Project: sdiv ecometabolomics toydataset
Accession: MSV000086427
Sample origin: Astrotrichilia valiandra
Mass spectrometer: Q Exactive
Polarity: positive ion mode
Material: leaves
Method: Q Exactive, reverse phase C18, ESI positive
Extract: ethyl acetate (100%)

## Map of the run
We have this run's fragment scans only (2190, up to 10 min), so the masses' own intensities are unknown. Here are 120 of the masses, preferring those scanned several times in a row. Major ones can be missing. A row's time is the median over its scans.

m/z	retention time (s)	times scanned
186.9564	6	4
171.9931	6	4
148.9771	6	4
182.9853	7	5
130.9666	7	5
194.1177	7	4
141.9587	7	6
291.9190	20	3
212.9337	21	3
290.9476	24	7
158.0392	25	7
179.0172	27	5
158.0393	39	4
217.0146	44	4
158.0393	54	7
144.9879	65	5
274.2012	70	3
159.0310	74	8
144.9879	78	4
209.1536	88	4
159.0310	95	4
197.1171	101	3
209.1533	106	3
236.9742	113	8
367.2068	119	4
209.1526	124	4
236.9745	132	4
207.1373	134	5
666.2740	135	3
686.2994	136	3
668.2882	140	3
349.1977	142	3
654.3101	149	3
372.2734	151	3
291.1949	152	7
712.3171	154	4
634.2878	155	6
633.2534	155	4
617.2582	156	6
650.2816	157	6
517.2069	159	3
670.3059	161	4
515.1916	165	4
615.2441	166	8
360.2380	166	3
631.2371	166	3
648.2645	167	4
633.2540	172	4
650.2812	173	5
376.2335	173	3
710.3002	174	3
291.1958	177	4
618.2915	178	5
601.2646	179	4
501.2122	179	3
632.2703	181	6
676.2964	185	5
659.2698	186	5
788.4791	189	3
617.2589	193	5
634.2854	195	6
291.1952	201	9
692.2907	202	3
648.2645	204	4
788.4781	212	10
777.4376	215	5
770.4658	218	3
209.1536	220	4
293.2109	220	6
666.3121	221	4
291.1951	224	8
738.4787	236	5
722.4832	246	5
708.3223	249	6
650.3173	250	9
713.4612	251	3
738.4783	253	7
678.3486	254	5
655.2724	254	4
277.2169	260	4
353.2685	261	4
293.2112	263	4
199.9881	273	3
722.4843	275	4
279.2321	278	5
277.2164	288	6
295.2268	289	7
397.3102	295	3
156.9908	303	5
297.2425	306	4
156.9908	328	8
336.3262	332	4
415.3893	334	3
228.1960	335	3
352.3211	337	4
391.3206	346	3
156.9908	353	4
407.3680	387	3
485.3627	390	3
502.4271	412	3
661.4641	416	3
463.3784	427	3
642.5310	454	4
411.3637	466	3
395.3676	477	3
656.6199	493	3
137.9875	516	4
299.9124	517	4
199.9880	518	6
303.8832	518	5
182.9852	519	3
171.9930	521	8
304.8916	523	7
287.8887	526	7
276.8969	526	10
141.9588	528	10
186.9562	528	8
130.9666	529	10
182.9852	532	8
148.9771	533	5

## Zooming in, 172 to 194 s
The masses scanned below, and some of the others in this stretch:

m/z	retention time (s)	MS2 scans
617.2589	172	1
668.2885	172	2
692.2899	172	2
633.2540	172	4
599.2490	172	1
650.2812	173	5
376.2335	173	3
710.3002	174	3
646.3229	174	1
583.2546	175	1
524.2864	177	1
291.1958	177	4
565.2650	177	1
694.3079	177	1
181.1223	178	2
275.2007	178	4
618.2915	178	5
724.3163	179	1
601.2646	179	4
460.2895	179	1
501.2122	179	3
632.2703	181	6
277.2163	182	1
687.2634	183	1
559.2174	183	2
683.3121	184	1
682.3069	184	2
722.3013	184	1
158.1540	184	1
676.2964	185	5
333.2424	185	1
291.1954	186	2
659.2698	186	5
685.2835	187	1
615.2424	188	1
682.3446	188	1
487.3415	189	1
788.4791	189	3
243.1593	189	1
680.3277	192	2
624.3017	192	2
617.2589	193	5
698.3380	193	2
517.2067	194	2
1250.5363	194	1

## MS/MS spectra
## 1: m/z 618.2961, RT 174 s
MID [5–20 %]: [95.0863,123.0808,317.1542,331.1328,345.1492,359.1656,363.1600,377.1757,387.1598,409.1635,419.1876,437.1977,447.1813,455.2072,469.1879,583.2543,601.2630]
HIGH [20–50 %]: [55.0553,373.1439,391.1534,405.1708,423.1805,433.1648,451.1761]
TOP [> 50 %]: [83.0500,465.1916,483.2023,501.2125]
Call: Small ions: 123.0808 C8H11O+, 95.0863 C7H11+, 83.0500 C5H7O+.

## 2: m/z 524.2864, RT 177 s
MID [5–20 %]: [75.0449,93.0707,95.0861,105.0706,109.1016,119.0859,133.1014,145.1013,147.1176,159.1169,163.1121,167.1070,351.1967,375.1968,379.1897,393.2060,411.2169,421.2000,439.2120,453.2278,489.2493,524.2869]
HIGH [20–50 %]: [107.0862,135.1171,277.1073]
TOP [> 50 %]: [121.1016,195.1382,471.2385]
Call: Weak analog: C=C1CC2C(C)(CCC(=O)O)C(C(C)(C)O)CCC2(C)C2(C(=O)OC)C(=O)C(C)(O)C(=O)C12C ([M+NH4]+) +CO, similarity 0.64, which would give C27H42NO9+. Formula candidates: C27H42NO9+, score 0.59. If C27H42NO9+: assigned product ions: 489.2493 C27H37O8+, 471.2385 C27H35O7+, 453.2278 C27H33O6+, 439.2120 C26H31O6+, 411.2169 C25H31O5+, 393.2060 C25H29O4+, 375.1968 C25H27O3+, 277.1073 C15H17O5+, 195.1382 C12H19O2+, 167.1070 C10H15O2+, 163.1121 C11H15O+, 159.1169 C12H15+, 147.1176 C11H15+, 145.1013 C11H13+, 135.1171 C10H15+, 133.1014 C10H13+, 121.1016 C9H13+, 119.0859 C9H11+, 109.1016 C8H13+, 107.0862 C8H11+, 105.0706 C8H9+, 95.0861 C7H11+, 93.0707 C7H9+, 75.0449 C3H7O2+.

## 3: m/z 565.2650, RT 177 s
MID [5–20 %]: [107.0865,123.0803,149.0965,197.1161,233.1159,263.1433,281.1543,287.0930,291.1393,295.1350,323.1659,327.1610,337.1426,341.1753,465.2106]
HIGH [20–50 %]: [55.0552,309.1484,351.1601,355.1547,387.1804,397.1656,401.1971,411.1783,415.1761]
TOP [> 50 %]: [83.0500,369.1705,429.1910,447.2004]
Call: Tentative composition C29H41O11+. (p = 0.80).
Fragment ions:
  m/z 55.0552 C4H7+
  m/z 83.0500 C5H7O+
  m/z 107.0865 C8H11+
  m/z 123.0803 C8H11O+
  m/z 149.0965 C10H13O+
  m/z 263.1433 C19H19O+
  m/z 281.1543 C19H21O2+
  m/z 287.0930 C16H15O5+
  m/z 291.1393 C20H19O2+
  m/z 295.1350 C19H19O3+
  m/z 309.1484 C20H21O3+
  m/z 323.1659 C21H23O3+
  m/z 327.1610 C20H23O4+
  m/z 341.1753 C21H25O4+
  m/z 355.1547 C21H23O5+
  m/z 369.1705 C22H25O5+
  m/z 387.1804 C22H27O6+
  m/z 401.1971 C23H29O6+
  m/z 415.1761 C23H27O7+
  m/z 429.1910 C24H29O7+

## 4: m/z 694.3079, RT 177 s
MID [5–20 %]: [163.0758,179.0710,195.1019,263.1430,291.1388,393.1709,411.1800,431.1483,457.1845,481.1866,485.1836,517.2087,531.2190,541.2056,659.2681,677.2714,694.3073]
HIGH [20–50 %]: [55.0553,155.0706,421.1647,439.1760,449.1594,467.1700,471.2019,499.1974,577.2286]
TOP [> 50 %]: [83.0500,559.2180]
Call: Tentative composition C34H48NO14+. (p = 0.65).
Fragment ions:
  m/z 55.0553 C4H7+
  m/z 83.0500 C5H7O+
  m/z 155.0706 C8H11O3+
  m/z 163.0758 C10H11O2+
  m/z 179.0710 C10H11O3+
  m/z 195.1019 C11H15O3+
  m/z 263.1430 C19H19O+
  m/z 291.1388 C20H19O2+
  m/z 393.1709 C24H25O5+
  m/z 411.1800 C24H27O6+
  m/z 439.1760 C25H27O7+
  m/z 471.2019 C26H31O8+
  m/z 485.1836 C26H29O9+
  m/z 499.1974 C27H31O9+
  m/z 517.2087 C27H33O10+
  m/z 559.2180 C29H35O11+
  m/z 577.2286 C29H37O12+
  m/z 694.3073 C34H48NO14+ precursor

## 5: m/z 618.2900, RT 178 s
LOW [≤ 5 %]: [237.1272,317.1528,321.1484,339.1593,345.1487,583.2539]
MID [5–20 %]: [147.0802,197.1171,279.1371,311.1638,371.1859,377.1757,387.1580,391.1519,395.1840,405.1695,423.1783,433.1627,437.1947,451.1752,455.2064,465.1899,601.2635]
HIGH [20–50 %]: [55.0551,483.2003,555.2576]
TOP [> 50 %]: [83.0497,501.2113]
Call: Likely formula C32H40O11 ([M+NH4]+, ion C32H44NO11+). (p = 0.98).
Fragment ions:
  m/z 55.0551 C4H7+
  m/z 83.0497 C5H7O+
  m/z 147.0802 C10H11O+
  m/z 197.1171 C11H17O3+
  m/z 237.1272 C17H17O+
  m/z 311.1638 C20H23O3+
  m/z 321.1484 C21H21O3+
  m/z 339.1593 C21H23O4+
  m/z 371.1859 C22H27O5+
  m/z 377.1757 C24H25O4+
  m/z 455.2064 C26H31O7+
  m/z 501.2113 C27H33O9+
  m/z 583.2539 C32H39O10+

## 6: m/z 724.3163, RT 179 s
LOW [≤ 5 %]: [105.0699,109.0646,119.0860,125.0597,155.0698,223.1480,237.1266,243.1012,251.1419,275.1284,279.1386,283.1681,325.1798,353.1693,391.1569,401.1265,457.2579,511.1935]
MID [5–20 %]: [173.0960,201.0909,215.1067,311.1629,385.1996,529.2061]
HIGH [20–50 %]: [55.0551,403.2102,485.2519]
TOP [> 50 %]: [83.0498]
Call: Tentative composition C35H50NO15+. (p = 0.55).
Fragment ions:
  m/z 55.0551 C4H7+
  m/z 83.0498 C5H7O+
  m/z 173.0960 C12H13O+
  m/z 201.0909 C13H13O2+
  m/z 215.1067 C14H15O2+

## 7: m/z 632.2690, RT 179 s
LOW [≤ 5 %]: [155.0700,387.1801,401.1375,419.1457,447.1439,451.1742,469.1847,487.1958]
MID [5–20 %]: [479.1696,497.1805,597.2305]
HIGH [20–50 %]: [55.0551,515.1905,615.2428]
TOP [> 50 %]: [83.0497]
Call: Likely formula C32H38O12 ([M+NH4]+, ion C32H42NO12+). (p = 0.98).
Fragment ions:
  m/z 55.0551 C4H7+
  m/z 83.0497 C5H7O+
  m/z 497.1805 C27H29O9+

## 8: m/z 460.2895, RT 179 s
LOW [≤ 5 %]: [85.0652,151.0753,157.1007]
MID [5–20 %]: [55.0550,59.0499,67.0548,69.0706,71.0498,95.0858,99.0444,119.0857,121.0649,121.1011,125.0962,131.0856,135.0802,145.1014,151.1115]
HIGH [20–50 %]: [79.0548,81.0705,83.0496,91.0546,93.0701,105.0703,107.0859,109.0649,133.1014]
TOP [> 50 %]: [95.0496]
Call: Likely formula C23H38O8 ([M+NH4]+, ion C23H42NO8+). (p = 0.91).
Fragment ions:
  m/z 55.0550 C4H7+
  m/z 59.0499 C3H7O+
  m/z 67.0548 C5H7+
  m/z 69.0706 C5H9+
  m/z 71.0498 C4H7O+
  m/z 79.0548 C6H7+
  m/z 81.0705 C6H9+
  m/z 83.0496 C5H7O+
  m/z 85.0652 C5H9O+
  m/z 91.0546 C7H7+
  m/z 93.0701 C7H9+
  m/z 95.0496 C6H7O+
  m/z 95.0858 C7H11+
  m/z 99.0444 C5H7O2+
  m/z 105.0703 C8H9+
  m/z 107.0859 C8H11+
  m/z 109.0649 C7H9O+
  m/z 119.0857 C9H11+
  m/z 121.0649 C8H9O+
  m/z 121.1011 C9H13+
  m/z 125.0962 C8H13O+
  m/z 131.0856 C10H11+
  m/z 133.1014 C10H13+
  m/z 135.0802 C9H11O+
  m/z 145.1014 C11H13+
  m/z 151.0753 C9H11O2+
  m/z 151.1115 C10H15O+

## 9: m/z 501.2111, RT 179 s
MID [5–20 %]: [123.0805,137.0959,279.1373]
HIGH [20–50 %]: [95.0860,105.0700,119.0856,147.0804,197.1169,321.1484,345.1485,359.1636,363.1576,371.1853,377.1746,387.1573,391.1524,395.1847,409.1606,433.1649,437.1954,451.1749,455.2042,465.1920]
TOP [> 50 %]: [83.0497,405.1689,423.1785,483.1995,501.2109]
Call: Likely formula C27H32O9 ([M+H]+, ion C27H33O9+). (p = 0.92).
Fragment ions:
  m/z 83.0497 C5H7O+
  m/z 95.0860 C7H11+
  m/z 105.0700 C8H9+
  m/z 119.0856 C9H11+
  m/z 123.0805 C8H11O+
  m/z 137.0959 C9H13O+
  m/z 147.0804 C10H11O+
  m/z 197.1169 C11H17O3+
  m/z 321.1484 C21H21O3+
  m/z 371.1853 C22H27O5+
  m/z 377.1746 C24H25O4+
  m/z 433.1649 C26H25O6+
  m/z 437.1954 C26H29O6+
  m/z 451.1749 C26H27O7+
  m/z 465.1920 C27H29O7+
  m/z 501.2109 C27H33O9+ precursor

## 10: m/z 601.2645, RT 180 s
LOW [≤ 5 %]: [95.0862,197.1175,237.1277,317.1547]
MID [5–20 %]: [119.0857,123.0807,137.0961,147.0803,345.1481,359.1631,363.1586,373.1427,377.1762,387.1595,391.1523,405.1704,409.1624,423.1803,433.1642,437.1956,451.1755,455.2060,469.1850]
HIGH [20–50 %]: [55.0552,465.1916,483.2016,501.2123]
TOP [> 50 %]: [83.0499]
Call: Appears at about the same time as scan 5, and the two masses fit one molecule, C32H40O11, as [M+NH4]+ there and [M+H]+ here. So this ion is probably C32H41O11+.
Fragment ions:
  m/z 55.0552 C4H7+
  m/z 83.0499 C5H7O+
  m/z 119.0857 C9H11+
  m/z 123.0807 C8H11O+
  m/z 137.0961 C9H13O+
  m/z 147.0803 C10H11O+
  m/z 345.1481 C23H21O3+
  m/z 377.1762 C24H25O4+
  m/z 405.1704 C25H25O5+
  m/z 423.1803 C25H27O6+
  m/z 437.1956 C26H29O6+
  m/z 451.1755 C26H27O7+
  m/z 455.2060 C26H31O7+
  m/z 465.1916 C27H29O7+
  m/z 483.2016 C27H31O8+
  m/z 501.2123 C27H33O9+

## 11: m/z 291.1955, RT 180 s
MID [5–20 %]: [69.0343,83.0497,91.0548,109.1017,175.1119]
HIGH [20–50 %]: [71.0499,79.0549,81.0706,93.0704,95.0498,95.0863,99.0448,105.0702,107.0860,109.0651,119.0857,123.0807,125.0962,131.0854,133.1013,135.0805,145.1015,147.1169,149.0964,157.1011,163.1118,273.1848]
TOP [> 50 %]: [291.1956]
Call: Tentative composition C18H27O3+. (p = 0.80).
Fragment ions:
  m/z 69.0343 C4H5O+
  m/z 71.0499 C4H7O+
  m/z 79.0549 C6H7+
  m/z 81.0706 C6H9+
  m/z 83.0497 C5H7O+
  m/z 91.0548 C7H7+
  m/z 93.0704 C7H9+
  m/z 95.0498 C6H7O+
  m/z 95.0863 C7H11+
  m/z 99.0448 C5H7O2+
  m/z 105.0702 C8H9+
  m/z 107.0860 C8H11+
  m/z 109.0651 C7H9O+
  m/z 109.1017 C8H13+
  m/z 119.0857 C9H11+
  m/z 123.0807 C8H11O+
  m/z 125.0962 C8H13O+
  m/z 131.0854 C10H11+
  m/z 133.1013 C10H13+
  m/z 135.0805 C9H11O+
  m/z 145.1015 C11H13+
  m/z 147.1169 C11H15+
  m/z 149.0964 C10H13O+
  m/z 157.1011 C12H13+
  m/z 163.1118 C11H15O+
  m/z 175.1119 C12H15O+
  m/z 273.1848 C18H25O2+
  m/z 291.1956 C18H27O3+ precursor

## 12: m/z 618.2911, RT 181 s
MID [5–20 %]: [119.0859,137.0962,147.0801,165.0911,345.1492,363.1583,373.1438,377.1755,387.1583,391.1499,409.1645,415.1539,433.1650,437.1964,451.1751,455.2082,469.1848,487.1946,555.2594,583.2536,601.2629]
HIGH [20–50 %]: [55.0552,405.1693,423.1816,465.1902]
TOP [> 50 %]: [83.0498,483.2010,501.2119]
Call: Likely formula C32H40O11 ([M+NH4]+, ion C32H44NO11+). (p = 0.99).
Fragment ions:
  m/z 55.0552 C4H7+
  m/z 83.0498 C5H7O+
  m/z 119.0859 C9H11+
  m/z 137.0962 C9H13O+
  m/z 147.0801 C10H11O+
  m/z 165.0911 C10H13O2+
  m/z 377.1755 C24H25O4+
  m/z 391.1499 C16H25NO10+•
  m/z 409.1645 C24H25O6+
  m/z 423.1816 C25H27O6+
  m/z 437.1964 C26H29O6+
  m/z 455.2082 C26H31O7+
  m/z 483.2010 C27H31O8+
  m/z 501.2119 C27H33O9+
  m/z 555.2594 C31H39O9+
  m/z 583.2536 C32H39O10+

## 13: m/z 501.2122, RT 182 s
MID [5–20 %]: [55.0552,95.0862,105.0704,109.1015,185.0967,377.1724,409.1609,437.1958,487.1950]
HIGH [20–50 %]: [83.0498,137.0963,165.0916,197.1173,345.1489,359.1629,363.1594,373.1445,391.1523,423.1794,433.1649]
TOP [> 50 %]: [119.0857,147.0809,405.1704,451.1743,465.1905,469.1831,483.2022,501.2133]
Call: Likely formula C27H32O9 ([M+H]+, ion C27H33O9+). (p = 0.91).
Fragment ions:
  m/z 55.0552 C4H7+
  m/z 83.0498 C5H7O+
  m/z 95.0862 C7H11+
  m/z 105.0704 C8H9+
  m/z 109.1015 C8H13+
  m/z 119.0857 C9H11+
  m/z 137.0963 C9H13O+
  m/z 147.0809 C10H11O+
  m/z 165.0916 C10H13O2+
  m/z 185.0967 C13H13O+
  m/z 197.1173 C11H17O3+
  m/z 363.1594 C23H23O4+
  m/z 373.1445 C24H21O4+
  m/z 405.1704 C25H25O5+
  m/z 433.1649 C26H25O6+
  m/z 437.1958 C26H29O6+
  m/z 465.1905 C27H29O7+
  m/z 483.2022 C27H31O8+
  m/z 501.2133 C27H33O9+ precursor

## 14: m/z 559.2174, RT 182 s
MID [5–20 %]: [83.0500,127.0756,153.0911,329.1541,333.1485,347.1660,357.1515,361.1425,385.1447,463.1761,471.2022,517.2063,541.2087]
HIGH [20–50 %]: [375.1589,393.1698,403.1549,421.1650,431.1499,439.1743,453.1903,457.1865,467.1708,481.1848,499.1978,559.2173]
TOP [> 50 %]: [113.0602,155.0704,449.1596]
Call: The ion is C29H35O11+. (p = 1.00).
Fragment ions:
  m/z 83.0500 C5H7O+
  m/z 113.0602 C6H9O2+
  m/z 127.0756 C7H11O2+
  m/z 153.0911 C9H13O2+
  m/z 155.0704 C8H11O3+
  m/z 329.1541 C23H21O2+
  m/z 333.1485 C22H21O3+
  m/z 347.1660 C23H23O3+
  m/z 375.1589 C24H23O4+
  m/z 393.1698 C24H25O5+
  m/z 421.1650 C25H25O6+
  m/z 431.1499 C26H23O6+
  m/z 449.1596 C26H25O7+
  m/z 453.1903 C26H29O7+
  m/z 457.1865 C25H29O8+
  m/z 463.1761 C27H27O7+
  m/z 467.1708 C26H27O8+
  m/z 471.2022 C26H31O8+
  m/z 499.1978 C27H31O9+
  m/z 517.2063 C27H33O10+
  m/z 541.2087 C29H33O10+
  m/z 559.2173 C29H35O11+ precursor

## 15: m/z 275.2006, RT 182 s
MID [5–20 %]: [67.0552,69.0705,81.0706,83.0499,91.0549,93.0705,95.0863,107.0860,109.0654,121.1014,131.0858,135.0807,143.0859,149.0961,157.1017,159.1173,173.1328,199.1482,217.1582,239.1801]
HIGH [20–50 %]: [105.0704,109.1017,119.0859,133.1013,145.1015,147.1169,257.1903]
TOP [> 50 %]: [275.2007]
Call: The ion is C18H27O2+. (p = 1.00). Likely class: Fatty Acyls.
Fragment ions:
  m/z 67.0552 C5H7+
  m/z 69.0705 C5H9+
  m/z 81.0706 C6H9+
  m/z 83.0499 C5H7O+
  m/z 91.0549 C7H7+
  m/z 93.0705 C7H9+
  m/z 95.0863 C7H11+
  m/z 105.0704 C8H9+
  m/z 107.0860 C8H11+
  m/z 109.0654 C7H9O+
  m/z 109.1017 C8H13+
  m/z 119.0859 C9H11+
  m/z 121.1014 C9H13+
  m/z 131.0858 C10H11+
  m/z 133.1013 C10H13+
  m/z 135.0807 C9H11O+
  m/z 143.0859 C11H11+
  m/z 145.1015 C11H13+
  m/z 147.1169 C11H15+
  m/z 149.0961 C10H13O+
  m/z 157.1017 C12H13+
  m/z 159.1173 C12H15+
  m/z 173.1328 C13H17+
  m/z 199.1482 C15H19+
  m/z 239.1801 C18H23+
  m/z 257.1903 C18H25O+
  m/z 275.2007 C18H27O2+ precursor

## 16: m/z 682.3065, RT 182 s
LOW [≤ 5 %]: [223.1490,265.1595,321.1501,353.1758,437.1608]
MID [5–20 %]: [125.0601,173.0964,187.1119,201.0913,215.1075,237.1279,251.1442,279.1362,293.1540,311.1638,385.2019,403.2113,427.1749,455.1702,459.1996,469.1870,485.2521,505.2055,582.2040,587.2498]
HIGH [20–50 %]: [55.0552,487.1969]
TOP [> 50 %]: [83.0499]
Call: Likely formula C33H44O14 ([M+NH4]+, ion C33H48NO14+). (p = 0.97).
Fragment ions:
  m/z 55.0552 C4H7+
  m/z 83.0499 C5H7O+
  m/z 125.0601 C7H9O2+
  m/z 173.0964 C12H13O+
  m/z 187.1119 C13H15O+
  m/z 201.0913 C13H13O2+
  m/z 215.1075 C14H15O2+
  m/z 223.1490 C17H19+
  m/z 237.1279 C17H17O+
  m/z 251.1442 C18H19O+
  m/z 265.1595 C19H21O+
  m/z 293.1540 C20H21O2+
  m/z 311.1638 C20H23O3+
  m/z 353.1758 C22H25O4+
  m/z 385.2019 C23H29O5+
  m/z 403.2113 C23H31O6+
  m/z 427.1749 C24H27O7+
  m/z 487.1969 C26H31O9+
  m/z 587.2498 C31H39O11+

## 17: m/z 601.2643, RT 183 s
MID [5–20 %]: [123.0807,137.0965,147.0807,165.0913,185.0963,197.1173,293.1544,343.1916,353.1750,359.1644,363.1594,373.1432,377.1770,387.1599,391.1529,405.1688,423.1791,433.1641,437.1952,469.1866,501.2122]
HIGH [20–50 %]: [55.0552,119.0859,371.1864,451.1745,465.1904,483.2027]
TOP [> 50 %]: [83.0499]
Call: Comes out with scan 5, and the two masses fit one molecule, C32H40O11, as [M+NH4]+ there and [M+H]+ here. So this ion is probably C32H41O11+.
Fragment ions:
  m/z 55.0552 C4H7+
  m/z 83.0499 C5H7O+
  m/z 119.0859 C9H11+
  m/z 123.0807 C8H11O+
  m/z 137.0965 C9H13O+
  m/z 147.0807 C10H11O+
  m/z 165.0913 C10H13O2+
  m/z 185.0963 C13H13O+
  m/z 197.1173 C11H17O3+
  m/z 293.1544 C20H21O2+
  m/z 343.1916 C21H27O4+
  m/z 353.1750 C22H25O4+
  m/z 359.1644 C24H23O3+
  m/z 363.1594 C23H23O4+
  m/z 371.1864 C22H27O5+
  m/z 377.1770 C24H25O4+
  m/z 465.1904 C27H29O7+
  m/z 469.1866 C26H29O8+
  m/z 483.2027 C27H31O8+
  m/z 501.2122 C27H33O9+

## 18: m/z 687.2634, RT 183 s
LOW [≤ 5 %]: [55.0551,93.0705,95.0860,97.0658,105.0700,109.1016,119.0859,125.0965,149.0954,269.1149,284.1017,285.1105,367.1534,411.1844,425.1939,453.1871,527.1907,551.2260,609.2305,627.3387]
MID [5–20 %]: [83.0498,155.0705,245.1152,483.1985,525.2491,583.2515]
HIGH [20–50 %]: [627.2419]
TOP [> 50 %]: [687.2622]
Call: Appears at about the same time as scan 16, and together they fit one molecule, C33H44O14, as [M+NH4]+ there and [M+Na]+ here. So this ion is probably C33H44NaO14+.
Fragment ions:
  m/z 55.0551 C4H7+
  m/z 83.0498 C5H7O+
  m/z 95.0860 C7H11+
  m/z 97.0658 C6H9O+
  m/z 155.0705 C8H11O3+
  m/z 245.1152 C13H18NaO3+
  m/z 269.1149 C15H18NaO3+
  m/z 285.1105 C15H18NaO4+
  m/z 367.1534 C20H24NaO5+
  m/z 425.1939 C23H30NaO6+
  m/z 483.1985 C25H32NaO8+
  m/z 551.2260 C29H36NaO9+
  m/z 583.2515 C30H40NaO10+
  m/z 609.2305 C31H38NaO11+
  m/z 627.2419 C31H40NaO12+
  m/z 687.2622 C33H44NaO14+ precursor

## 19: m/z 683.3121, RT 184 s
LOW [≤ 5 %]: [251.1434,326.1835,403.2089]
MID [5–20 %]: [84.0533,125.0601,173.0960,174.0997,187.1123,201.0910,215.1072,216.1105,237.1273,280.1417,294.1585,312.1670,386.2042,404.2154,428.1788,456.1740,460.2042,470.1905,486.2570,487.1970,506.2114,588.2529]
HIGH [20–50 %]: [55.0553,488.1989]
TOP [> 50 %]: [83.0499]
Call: Tentative composition C33H48NO14+. What was isolated is the M+1 isotope of that ion. (p = 0.81)

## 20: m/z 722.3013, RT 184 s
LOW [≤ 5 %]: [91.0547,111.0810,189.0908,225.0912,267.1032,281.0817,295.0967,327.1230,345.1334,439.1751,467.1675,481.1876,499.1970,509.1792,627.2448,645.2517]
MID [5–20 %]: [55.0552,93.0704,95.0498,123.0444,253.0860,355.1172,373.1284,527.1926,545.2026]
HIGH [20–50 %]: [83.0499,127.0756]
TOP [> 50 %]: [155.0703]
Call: Tentative composition C35H48NO15+. (p = 0.53).
Candidates for C35H44O15 [M+NH4]+, with the chance of each:
  azadirachtin M, CC=C(C)C(=O)OC1CC(OC(C)=O)C2(C(=O)OC)COC3C2C12COC(C(=O)OC)C2C(C)(C12OC1(C)C1CC2OC2OC=CC21O)C3O 0.18
  CC=C(C)C(=O)OC1CC(OC(C)=O)C2(C(=O)OC)COC3C2C12COC(O)(C(=O)OC)C2C(C)(C12OC1(C)C1CC2OC2OC=CC21)C3O 0.11
  other 0.71
Fragment ions:
  m/z 55.0552 C4H7+
  m/z 83.0499 C5H7O+
  m/z 93.0704 C7H9+
  m/z 95.0498 C6H7O+
  m/z 111.0810 C7H11O+
  m/z 123.0444 C7H7O2+
  m/z 127.0756 C7H11O2+
  m/z 155.0703 C8H11O3+
  m/z 253.0860 C16H13O3+
  m/z 267.1032 C17H15O3+
  m/z 355.1172 C20H19O6+
  m/z 373.1284 C20H21O7+
  m/z 527.1926 C28H31O10+
  m/z 545.2026 C28H33O11+

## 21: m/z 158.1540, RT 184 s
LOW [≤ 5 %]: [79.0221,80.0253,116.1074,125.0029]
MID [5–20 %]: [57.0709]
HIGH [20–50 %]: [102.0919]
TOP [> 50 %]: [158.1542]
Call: Likely formula C9H19NO ([M+H]+, ion C9H20NO+). (p = 0.97).
Fragment ions:
  m/z 57.0709 C4H9+
  m/z 102.0919 C5H12NO+
  m/z 158.1542 C9H20NO+ precursor

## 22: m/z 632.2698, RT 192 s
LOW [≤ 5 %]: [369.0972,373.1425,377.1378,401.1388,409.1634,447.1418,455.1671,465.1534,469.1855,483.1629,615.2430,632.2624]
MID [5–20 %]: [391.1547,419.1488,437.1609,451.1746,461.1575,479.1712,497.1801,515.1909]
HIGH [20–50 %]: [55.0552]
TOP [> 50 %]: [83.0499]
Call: Likely formula C32H38O12 ([M+NH4]+, ion C32H42NO12+). (p = 0.98).
Fragment ions:
  m/z 55.0552 C4H7+
  m/z 83.0499 C5H7O+
  m/z 391.1547 C24H23O5+
  m/z 437.1609 C25H25O7+
  m/z 451.1746 C26H27O7+
  m/z 497.1801 C27H29O9+
  m/z 515.1909 C27H31O10+

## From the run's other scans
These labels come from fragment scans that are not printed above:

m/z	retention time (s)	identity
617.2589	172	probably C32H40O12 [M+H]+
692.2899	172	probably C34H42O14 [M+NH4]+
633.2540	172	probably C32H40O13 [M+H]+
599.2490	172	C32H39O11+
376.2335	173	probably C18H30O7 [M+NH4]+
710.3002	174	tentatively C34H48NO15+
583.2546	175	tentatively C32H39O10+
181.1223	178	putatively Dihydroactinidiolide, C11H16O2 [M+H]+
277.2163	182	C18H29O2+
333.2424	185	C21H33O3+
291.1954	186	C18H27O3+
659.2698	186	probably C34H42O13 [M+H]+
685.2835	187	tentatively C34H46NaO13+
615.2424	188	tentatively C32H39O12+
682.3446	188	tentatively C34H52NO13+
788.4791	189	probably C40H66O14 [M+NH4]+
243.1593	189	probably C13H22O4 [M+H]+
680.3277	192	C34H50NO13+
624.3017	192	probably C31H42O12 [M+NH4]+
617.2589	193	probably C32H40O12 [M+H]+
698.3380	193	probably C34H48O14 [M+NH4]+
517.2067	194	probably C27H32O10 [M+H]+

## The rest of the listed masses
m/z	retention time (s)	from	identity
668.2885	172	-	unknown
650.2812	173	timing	probably [M+NH4]+ of the molecule that gives 633.2540 (C32H40O13)
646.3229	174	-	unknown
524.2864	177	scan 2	unknown
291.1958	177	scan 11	tentatively C18H27O3+
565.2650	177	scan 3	tentatively C29H41O11+
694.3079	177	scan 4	tentatively C34H48NO14+
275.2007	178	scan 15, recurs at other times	C18H27O2+ (perhaps background, or a peak's tail)
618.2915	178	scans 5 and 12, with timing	probably [M+NH4]+ of the molecule that gives 601.2646 (C32H40O11)
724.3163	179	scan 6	tentatively C35H50NO15+
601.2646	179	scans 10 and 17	probably C32H40O11 [M+H]+
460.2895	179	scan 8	probably C23H38O8 [M+NH4]+
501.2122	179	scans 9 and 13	probably C27H32O9 [M+H]+
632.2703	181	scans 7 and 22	probably C32H38O12 [M+NH4]+
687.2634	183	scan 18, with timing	probably [M+Na]+ of the molecule that gives 682.3069 (C33H44O14)
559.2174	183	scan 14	C29H35O11+
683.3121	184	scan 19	perhaps an isotope peak of C33H48NO14+
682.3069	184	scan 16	probably C33H44O14 [M+NH4]+
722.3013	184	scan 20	tentatively C35H48NO15+
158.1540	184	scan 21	probably C9H19NO [M+H]+
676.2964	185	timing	probably [M+NH4]+ of the molecule that gives 659.2698 (C34H42O13)
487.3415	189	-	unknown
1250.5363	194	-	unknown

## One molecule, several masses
- At 172 s, 2 masses probably come from one molecule, C32H40O13: 633.2540 [M+H]+ and 650.2812 [M+NH4]+.
- At 179 s, 2 masses probably come from one molecule, C32H40O11: 601.2646 [M+H]+ and 618.2915 [M+NH4]+.
- At 184 s, 2 masses probably come from one molecule, C33H44O14: 682.3069 [M+NH4]+ and 687.2634 [M+Na]+.
- At 186 s, 2 masses probably come from one molecule, C34H42O13: 659.2698 [M+H]+ and 676.2964 [M+NH4]+.